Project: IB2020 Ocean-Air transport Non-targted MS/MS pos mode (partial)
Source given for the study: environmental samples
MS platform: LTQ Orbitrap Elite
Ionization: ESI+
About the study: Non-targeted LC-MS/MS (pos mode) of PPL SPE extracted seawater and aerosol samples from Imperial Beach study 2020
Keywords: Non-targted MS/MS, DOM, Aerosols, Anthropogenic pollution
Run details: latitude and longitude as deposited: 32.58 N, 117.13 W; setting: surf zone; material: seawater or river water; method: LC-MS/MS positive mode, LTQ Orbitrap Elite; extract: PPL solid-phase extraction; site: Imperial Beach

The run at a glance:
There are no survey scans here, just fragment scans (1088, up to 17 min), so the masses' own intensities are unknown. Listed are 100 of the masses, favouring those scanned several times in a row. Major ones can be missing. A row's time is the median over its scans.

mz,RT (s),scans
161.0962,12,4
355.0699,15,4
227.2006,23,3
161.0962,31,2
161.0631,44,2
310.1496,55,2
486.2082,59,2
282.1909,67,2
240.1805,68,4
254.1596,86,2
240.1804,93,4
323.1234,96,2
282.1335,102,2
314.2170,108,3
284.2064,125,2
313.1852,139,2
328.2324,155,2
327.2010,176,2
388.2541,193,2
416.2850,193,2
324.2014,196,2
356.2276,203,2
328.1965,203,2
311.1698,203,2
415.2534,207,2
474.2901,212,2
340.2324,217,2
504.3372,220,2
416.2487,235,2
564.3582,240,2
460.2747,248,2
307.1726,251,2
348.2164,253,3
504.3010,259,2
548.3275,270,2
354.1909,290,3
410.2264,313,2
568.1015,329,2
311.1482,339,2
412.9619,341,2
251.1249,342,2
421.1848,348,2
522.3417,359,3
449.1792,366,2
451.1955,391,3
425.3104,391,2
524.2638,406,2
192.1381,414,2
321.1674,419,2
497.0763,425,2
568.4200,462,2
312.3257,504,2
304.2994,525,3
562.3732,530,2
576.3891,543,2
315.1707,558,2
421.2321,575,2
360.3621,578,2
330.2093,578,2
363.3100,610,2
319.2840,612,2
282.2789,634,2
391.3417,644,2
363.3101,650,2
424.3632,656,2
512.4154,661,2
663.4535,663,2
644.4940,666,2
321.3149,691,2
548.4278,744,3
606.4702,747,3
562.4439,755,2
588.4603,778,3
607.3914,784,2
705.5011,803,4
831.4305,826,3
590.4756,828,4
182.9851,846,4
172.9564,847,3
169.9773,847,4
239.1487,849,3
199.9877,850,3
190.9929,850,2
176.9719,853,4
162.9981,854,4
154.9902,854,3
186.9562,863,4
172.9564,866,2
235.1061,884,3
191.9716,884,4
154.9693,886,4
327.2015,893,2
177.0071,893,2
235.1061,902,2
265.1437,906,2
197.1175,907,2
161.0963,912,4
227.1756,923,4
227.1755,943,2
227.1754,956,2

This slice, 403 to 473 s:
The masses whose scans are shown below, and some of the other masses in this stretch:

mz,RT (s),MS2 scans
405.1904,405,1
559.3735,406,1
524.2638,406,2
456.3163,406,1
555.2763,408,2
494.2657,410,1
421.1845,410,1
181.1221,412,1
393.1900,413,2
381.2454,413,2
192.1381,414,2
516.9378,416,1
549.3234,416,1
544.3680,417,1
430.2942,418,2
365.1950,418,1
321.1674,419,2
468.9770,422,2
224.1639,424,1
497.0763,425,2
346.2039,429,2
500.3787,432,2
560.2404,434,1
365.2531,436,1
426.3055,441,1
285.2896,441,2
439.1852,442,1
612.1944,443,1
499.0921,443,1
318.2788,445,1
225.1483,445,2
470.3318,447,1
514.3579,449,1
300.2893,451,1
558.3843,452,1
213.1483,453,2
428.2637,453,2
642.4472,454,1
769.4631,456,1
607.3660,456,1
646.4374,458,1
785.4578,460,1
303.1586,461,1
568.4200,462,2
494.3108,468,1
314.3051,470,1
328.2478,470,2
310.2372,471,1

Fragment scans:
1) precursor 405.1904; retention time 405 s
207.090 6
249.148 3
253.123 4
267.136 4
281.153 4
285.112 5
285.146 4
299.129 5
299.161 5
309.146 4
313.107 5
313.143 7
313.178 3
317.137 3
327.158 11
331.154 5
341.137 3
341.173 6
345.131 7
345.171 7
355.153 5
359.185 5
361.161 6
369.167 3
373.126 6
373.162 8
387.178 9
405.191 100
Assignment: Ion C22H29O7+, likely [M+H]+ of C22H28O7; structure open. (p = 0.87).
Assigned peaks: 405.191 C22H29O7+ precursor; 387.178 C22H27O6+ (H2O lost); 373.162 C21H25O6+ (CH4O lost); 369.167 C22H25O5+ (2 H2O lost); 355.153 C21H23O5+; 345.131 C19H21O6+ (C3H8O lost); 341.173 C21H25O4+ (CH2O2 + H2O lost); 341.137 C20H21O5+; 327.158 C20H23O4+ (C2H6O3 lost); 317.137 C18H21O5+ (C4H8O2 lost); 313.178 C20H25O3+ (C2H4O4 lost); 309.146 C20H21O3+; 285.146 C18H21O3+; 285.112 C17H17O4+; 267.136 C18H19O2+; 249.148 C15H21O3+

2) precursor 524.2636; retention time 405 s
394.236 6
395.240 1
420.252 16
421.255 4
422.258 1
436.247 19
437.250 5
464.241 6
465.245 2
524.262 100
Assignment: Best ion formula, uncertain: C30H38NO7+. (p = 0.69).
Assigned peaks: 524.262 C30H38NO7+ precursor; 464.241 C28H34NO5+ (C2H4O2 lost); 436.247 C27H34NO4+ (C3H4O3 lost); 420.252 C27H34NO3+; 394.236 C25H32NO3+

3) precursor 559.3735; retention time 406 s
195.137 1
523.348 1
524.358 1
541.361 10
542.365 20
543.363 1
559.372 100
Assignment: Best ion formula, uncertain: C32H51N2O6+. A better scan would help confirm this.

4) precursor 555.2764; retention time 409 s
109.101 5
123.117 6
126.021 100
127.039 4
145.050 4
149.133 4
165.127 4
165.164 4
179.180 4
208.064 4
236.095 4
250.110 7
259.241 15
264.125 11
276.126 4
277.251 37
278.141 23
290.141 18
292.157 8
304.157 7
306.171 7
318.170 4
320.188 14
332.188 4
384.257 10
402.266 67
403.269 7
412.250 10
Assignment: Ion C24H47N2O8S2+, likely [M+H]+ of C24H46N2O8S2; structure open. (p = 0.74).
Assigned peaks: 412.250 C22H38NO4S+; 402.266 C21H40NO4S+; 384.257 C17H38NO8+; 320.188 C15H30NO4S+; 306.171 C14H28NO4S+; 304.157 C14H26NO4S+; 290.141 C13H24NO4S+; 278.141 C12H24NO4S+; 277.251 C19H33O+; 264.125 C11H22NO4S+; 259.241 C19H31+; 250.110 C10H20NO4S+; 236.095 C9H18NO4S+; 165.127 C11H17O+; 126.021 C2H8NO3S+; 123.117 C9H15+; 109.101 C8H13+

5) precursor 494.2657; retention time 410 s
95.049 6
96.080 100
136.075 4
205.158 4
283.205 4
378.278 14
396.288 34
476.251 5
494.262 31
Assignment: Neutral losses: H3PO4 to 396.288. Fragments with one fitting formula: 96.080 C6H10N+, 95.049 C6H7O+.

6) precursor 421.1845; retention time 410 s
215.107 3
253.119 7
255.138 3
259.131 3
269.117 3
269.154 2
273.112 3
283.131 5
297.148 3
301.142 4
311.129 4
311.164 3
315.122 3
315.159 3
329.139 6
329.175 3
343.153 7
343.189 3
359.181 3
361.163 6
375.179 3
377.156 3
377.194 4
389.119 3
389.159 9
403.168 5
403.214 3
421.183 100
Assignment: Ion C22H29O8+, likely [M+H]+ of C22H28O8; structure open.

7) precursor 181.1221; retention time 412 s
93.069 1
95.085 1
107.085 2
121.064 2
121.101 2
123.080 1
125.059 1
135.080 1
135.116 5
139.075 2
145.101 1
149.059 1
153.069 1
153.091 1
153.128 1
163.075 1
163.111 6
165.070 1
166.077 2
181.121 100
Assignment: [M+H]+ of C11H16O2, probably Dihydroactinidiolide, CC1(C)CCCC2(C)OC(=O)C=C12. (p = 0.81). Likely class: Benzofurans.
Assigned peaks: 181.121 C11H17O2+ precursor; 163.111 C11H15O+ (H2O lost); 153.091 C9H13O2+ (C2H4 lost); 145.101 C11H13+ (2 H2O lost); 139.075 C8H11O2+ (C3H6 lost); 135.116 C10H15+ (CH2O2 lost); 135.080 C9H11O+ (C2H6O lost); 125.059 C7H9O2+ (C4H8 lost); 123.080 C8H11O+ (C3H6O lost); 121.101 C9H13+ (C2H4O2 lost); 121.064 C8H9O+ (C3H8O lost); 107.085 C8H11+ (C3H6O2 lost); 95.085 C7H11+ (C4H6O2 lost); 93.069 C7H9+ (C4H8O2 lost)
Ranked candidates for C11H16O2 [M+H]+: Dihydroactinidiolide, CC1(C)CCCC2(C)OC(=O)C=C12 0.81; not listed 0.19

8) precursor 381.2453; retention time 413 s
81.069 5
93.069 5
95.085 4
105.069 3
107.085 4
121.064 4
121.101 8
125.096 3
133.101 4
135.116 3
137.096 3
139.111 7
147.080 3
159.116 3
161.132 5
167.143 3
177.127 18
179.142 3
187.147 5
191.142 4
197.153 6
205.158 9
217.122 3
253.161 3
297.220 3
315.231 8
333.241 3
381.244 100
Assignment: Neutral losses: CH4S to 333.241. Candidate ion formulas, none certain: C22H37O3S+ 0.75. If C22H37O3S+: assigned ions: 333.241 C21H33O3+, 315.231 C21H31O2+, 297.220 C21H29O+, 253.161 C15H25OS+, 217.122 C14H17O2+, 205.158 C14H21O+, 197.153 C12H21O2+, 191.142 C13H19O+, 187.147 C14H19+, 179.142 C12H19O+, 177.127 C12H17O+, 167.143 C11H19O+, 161.132 C12H17+, 159.116 C12H15+, 147.080 C10H11O+, 139.111 C9H15O+, 137.096 C9H13O+, 135.116 C10H15+, 133.101 C10H13+, 125.096 C8H13O+, 121.101 C9H13+, 121.064 C8H9O+, 107.085 C8H11+, 105.069 C8H9+, 95.085 C7H11+, 93.069 C7H9+, 81.069 C6H9+.

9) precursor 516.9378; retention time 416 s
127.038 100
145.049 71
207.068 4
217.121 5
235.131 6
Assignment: Fragments with one fitting formula: 145.049 C6H9O4+, 127.038 C6H7O3+.

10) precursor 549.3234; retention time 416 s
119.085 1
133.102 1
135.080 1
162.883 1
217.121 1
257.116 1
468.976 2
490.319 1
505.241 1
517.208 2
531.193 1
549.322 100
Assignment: Composition C25H50NaO11+; not identified further. This ion alone may not settle the call.

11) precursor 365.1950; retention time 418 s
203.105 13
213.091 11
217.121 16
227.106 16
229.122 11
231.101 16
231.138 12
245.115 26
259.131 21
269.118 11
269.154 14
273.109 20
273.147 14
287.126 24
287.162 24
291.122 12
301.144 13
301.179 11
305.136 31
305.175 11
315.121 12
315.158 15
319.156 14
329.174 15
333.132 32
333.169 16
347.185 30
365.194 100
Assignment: Ion C20H29O6+, likely [M+H]+ of C20H28O6; structure open. (p = 0.90).
Assigned peaks: 365.194 C20H29O6+ precursor; 333.169 C19H25O5+ (CH4O lost); 329.174 C20H25O4+ (2 H2O lost); 315.158 C19H23O4+; 305.136 C17H21O5+ (C3H8O lost); 301.179 C19H25O3+ (CH2O2 + H2O lost); 291.122 C16H19O5+ (C4H10O lost); 287.162 C18H23O3+ (C2H6O3 lost); 287.126 C17H19O4+; 273.147 C17H21O3+ (C3H8O3 lost); 259.131 C16H19O3+; 245.115 C15H17O3+; 231.101 C14H15O3+; 217.121 C14H17O2+; 203.105 C13H15O2+

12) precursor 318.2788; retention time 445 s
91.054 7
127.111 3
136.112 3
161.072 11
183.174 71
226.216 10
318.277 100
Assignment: Composition C21H36NO+; not identified further. (p = 1.00). Likely class: Benzene and substituted derivatives.
Assigned peaks: 318.277 C21H36NO+ precursor; 226.216 C14H28NO+ (C7H8 lost); 183.174 C12H23O+; 91.054 C7H7+

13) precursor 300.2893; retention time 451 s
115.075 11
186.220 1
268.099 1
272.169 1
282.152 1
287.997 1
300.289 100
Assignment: Composition C18H38NO2+; not identified further. (p = 1.00).
Assigned peaks: 300.289 C18H38NO2+ precursor; 186.220 C12H28N+; 115.075 C6H11O2+

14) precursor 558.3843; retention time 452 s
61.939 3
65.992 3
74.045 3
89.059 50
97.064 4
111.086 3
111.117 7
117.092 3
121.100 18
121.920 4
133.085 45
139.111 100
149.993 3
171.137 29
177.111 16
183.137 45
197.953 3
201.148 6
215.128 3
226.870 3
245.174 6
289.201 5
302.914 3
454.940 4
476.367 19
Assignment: Ion C26H56NO11+, likely [M+NH4]+ of C26H52O11; structure open. (p = 0.97). Likely class: Fatty Acyls.
Assigned peaks: 245.174 C13H25O4+; 201.148 C11H21O3+; 183.137 C11H19O2+; 177.111 C8H17O4+; 171.137 C10H19O2+; 139.111 C9H15O+; 133.085 C6H13O3+; 121.100 C9H13+; 111.117 C8H15+; 97.064 C6H9O+; 89.059 C4H9O2+
Ranked candidates for C26H52O11 [M+NH4]+: COC(=O)CCCCCCCCOCCOCCOCCOCCOCCOCCOCCOCCO (in silico) 0.14; not listed 0.86

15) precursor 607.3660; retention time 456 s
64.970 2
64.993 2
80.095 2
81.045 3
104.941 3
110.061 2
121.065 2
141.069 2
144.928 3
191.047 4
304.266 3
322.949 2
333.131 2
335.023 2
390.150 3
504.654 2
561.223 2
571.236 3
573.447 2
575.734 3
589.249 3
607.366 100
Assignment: Composition C28H56NaO12+; not identified further. This ion alone may not settle the call.

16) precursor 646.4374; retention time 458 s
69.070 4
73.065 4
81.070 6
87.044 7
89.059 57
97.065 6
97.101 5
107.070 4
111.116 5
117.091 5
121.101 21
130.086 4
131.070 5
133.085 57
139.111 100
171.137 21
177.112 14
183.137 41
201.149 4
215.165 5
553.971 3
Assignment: Ion C30H64NO13+, likely [M+NH4]+ of C30H60O13; structure open. (p = 0.98). Likely class: Fatty Acyls.
Assigned peaks: 183.137 C11H19O2+; 177.112 C8H17O4+; 171.137 C10H19O2+; 139.111 C9H15O+; 133.085 C6H13O3+; 131.070 C6H11O3+; 121.101 C9H13+; 117.091 C6H13O2+; 111.116 C8H15+; 107.070 C4H11O3+; 97.101 C7H13+; 97.065 C6H9O+; 89.059 C4H9O2+; 87.044 C4H7O2+; 81.070 C6H9+

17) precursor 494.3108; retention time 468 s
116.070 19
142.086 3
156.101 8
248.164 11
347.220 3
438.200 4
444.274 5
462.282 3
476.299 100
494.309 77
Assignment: Composition C27H44NO7+; not identified further. (p = 1.00).
Assigned peaks: 494.309 C27H44NO7+ precursor; 476.299 C27H42NO6+ (H2O lost); 444.274 C26H38NO5+; 248.164 C15H22NO2+; 156.101 C8H14NO2+; 116.070 C5H10NO2+

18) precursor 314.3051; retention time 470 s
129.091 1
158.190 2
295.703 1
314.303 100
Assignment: Composition C19H40NO2+; not identified further. (p = 0.99).
Assigned peaks: 314.303 C19H40NO2+ precursor; 158.190 C10H24N+; 129.091 C7H13O2+

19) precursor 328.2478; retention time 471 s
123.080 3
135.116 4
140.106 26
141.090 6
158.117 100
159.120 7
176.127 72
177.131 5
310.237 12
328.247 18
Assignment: Level 2: C18H33NO4 | [M+H]+ | CC(C)CC1NC(=O)CCCCCCCC(C)OC(=O)CC1O Isomers are not excluded.
Assigned peaks: 328.247 C18H34NO4+ precursor; 310.237 C18H32NO3+ (H2O lost); 176.127 C8H18NO3+; 158.117 C8H16NO2+; 140.106 C8H14NO+; 135.116 C10H15+; 123.080 C8H11O+

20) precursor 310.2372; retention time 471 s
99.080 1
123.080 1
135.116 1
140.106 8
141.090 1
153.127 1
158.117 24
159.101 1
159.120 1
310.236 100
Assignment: Comes out with scan 19, and together they fit one molecule, C18H33NO4, as [M+H]+ there and [M+H-H2O]+ here. So this ion is probably C18H32NO3+.
Assigned peaks: 310.236 C18H32NO3+ precursor; 158.117 C8H16NO2+; 141.090 C8H13O2+; 140.106 C8H14NO+; 123.080 C8H11O+; 99.080 C6H11O+

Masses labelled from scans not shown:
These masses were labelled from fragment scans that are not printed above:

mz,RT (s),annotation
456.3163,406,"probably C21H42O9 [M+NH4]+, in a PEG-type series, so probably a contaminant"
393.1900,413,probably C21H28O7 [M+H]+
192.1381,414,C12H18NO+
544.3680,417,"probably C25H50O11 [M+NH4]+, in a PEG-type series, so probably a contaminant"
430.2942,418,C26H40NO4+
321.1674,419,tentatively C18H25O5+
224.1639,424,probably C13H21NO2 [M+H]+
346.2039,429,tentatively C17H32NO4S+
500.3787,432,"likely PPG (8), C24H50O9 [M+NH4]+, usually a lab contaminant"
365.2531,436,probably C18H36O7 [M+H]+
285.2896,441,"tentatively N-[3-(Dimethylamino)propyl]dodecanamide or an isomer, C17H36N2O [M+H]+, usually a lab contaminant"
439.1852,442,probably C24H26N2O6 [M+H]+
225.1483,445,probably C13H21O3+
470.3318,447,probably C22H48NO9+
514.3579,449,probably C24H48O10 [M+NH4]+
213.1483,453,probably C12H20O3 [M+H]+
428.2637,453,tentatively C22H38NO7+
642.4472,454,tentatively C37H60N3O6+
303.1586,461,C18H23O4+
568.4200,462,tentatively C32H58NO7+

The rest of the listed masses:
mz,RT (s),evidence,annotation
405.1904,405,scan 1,probably C22H28O7 [M+H]+
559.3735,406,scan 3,tentatively C32H51N2O6+
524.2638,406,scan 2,tentatively C30H38NO7+
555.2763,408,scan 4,probably C24H46N2O8S2 [M+H]+
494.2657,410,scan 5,unassigned
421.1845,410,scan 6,probably C22H28O8 [M+H]+
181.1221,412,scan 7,"likely Dihydroactinidiolide, C11H16O2 [M+H]+"
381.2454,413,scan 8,unassigned
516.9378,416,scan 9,unassigned
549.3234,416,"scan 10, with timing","probably [M+Na]+ of the molecule that gives 544.3680 (C25H50O11), in a PEG-type series, so probably a contaminant"
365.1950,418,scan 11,probably C20H28O6 [M+H]+
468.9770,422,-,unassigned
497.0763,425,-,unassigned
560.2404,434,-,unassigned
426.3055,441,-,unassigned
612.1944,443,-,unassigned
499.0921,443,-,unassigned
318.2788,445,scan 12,C21H36NO+
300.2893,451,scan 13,C18H38NO2+
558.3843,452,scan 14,probably C26H52O11 [M+NH4]+
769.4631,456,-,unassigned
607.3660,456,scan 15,probably C28H56NaO12+
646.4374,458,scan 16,probably C30H60O13 [M+NH4]+
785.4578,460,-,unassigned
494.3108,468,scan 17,C27H44NO7+
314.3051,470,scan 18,C19H40NO2+
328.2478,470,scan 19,"putatively CC(C)CC1NC(=O)CCCCCCCC(C)OC(=O)CC1O, C18H33NO4 [M+H]+"
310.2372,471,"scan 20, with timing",probably [M+H-H2O]+ of the molecule that gives 328.2478 (putatively CC(C)CC1NC(=O)CCCCCCCC(C)OC(=O)CC1O)

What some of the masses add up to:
- At 417 s, 2 masses probably come from one molecule, C25H50O11, in a PEG-type series, so probably a contaminant: 544.3680 [M+NH4]+ and 549.3234 [M+Na]+.
- At 470 s, 2 masses probably come from one molecule, putatively CC(C)CC1NC(=O)CCCCCCCC(C)OC(=O)CC1O (C18H33NO4): 328.2478 [M+H]+ and 310.2372 [M+H-H2O]+.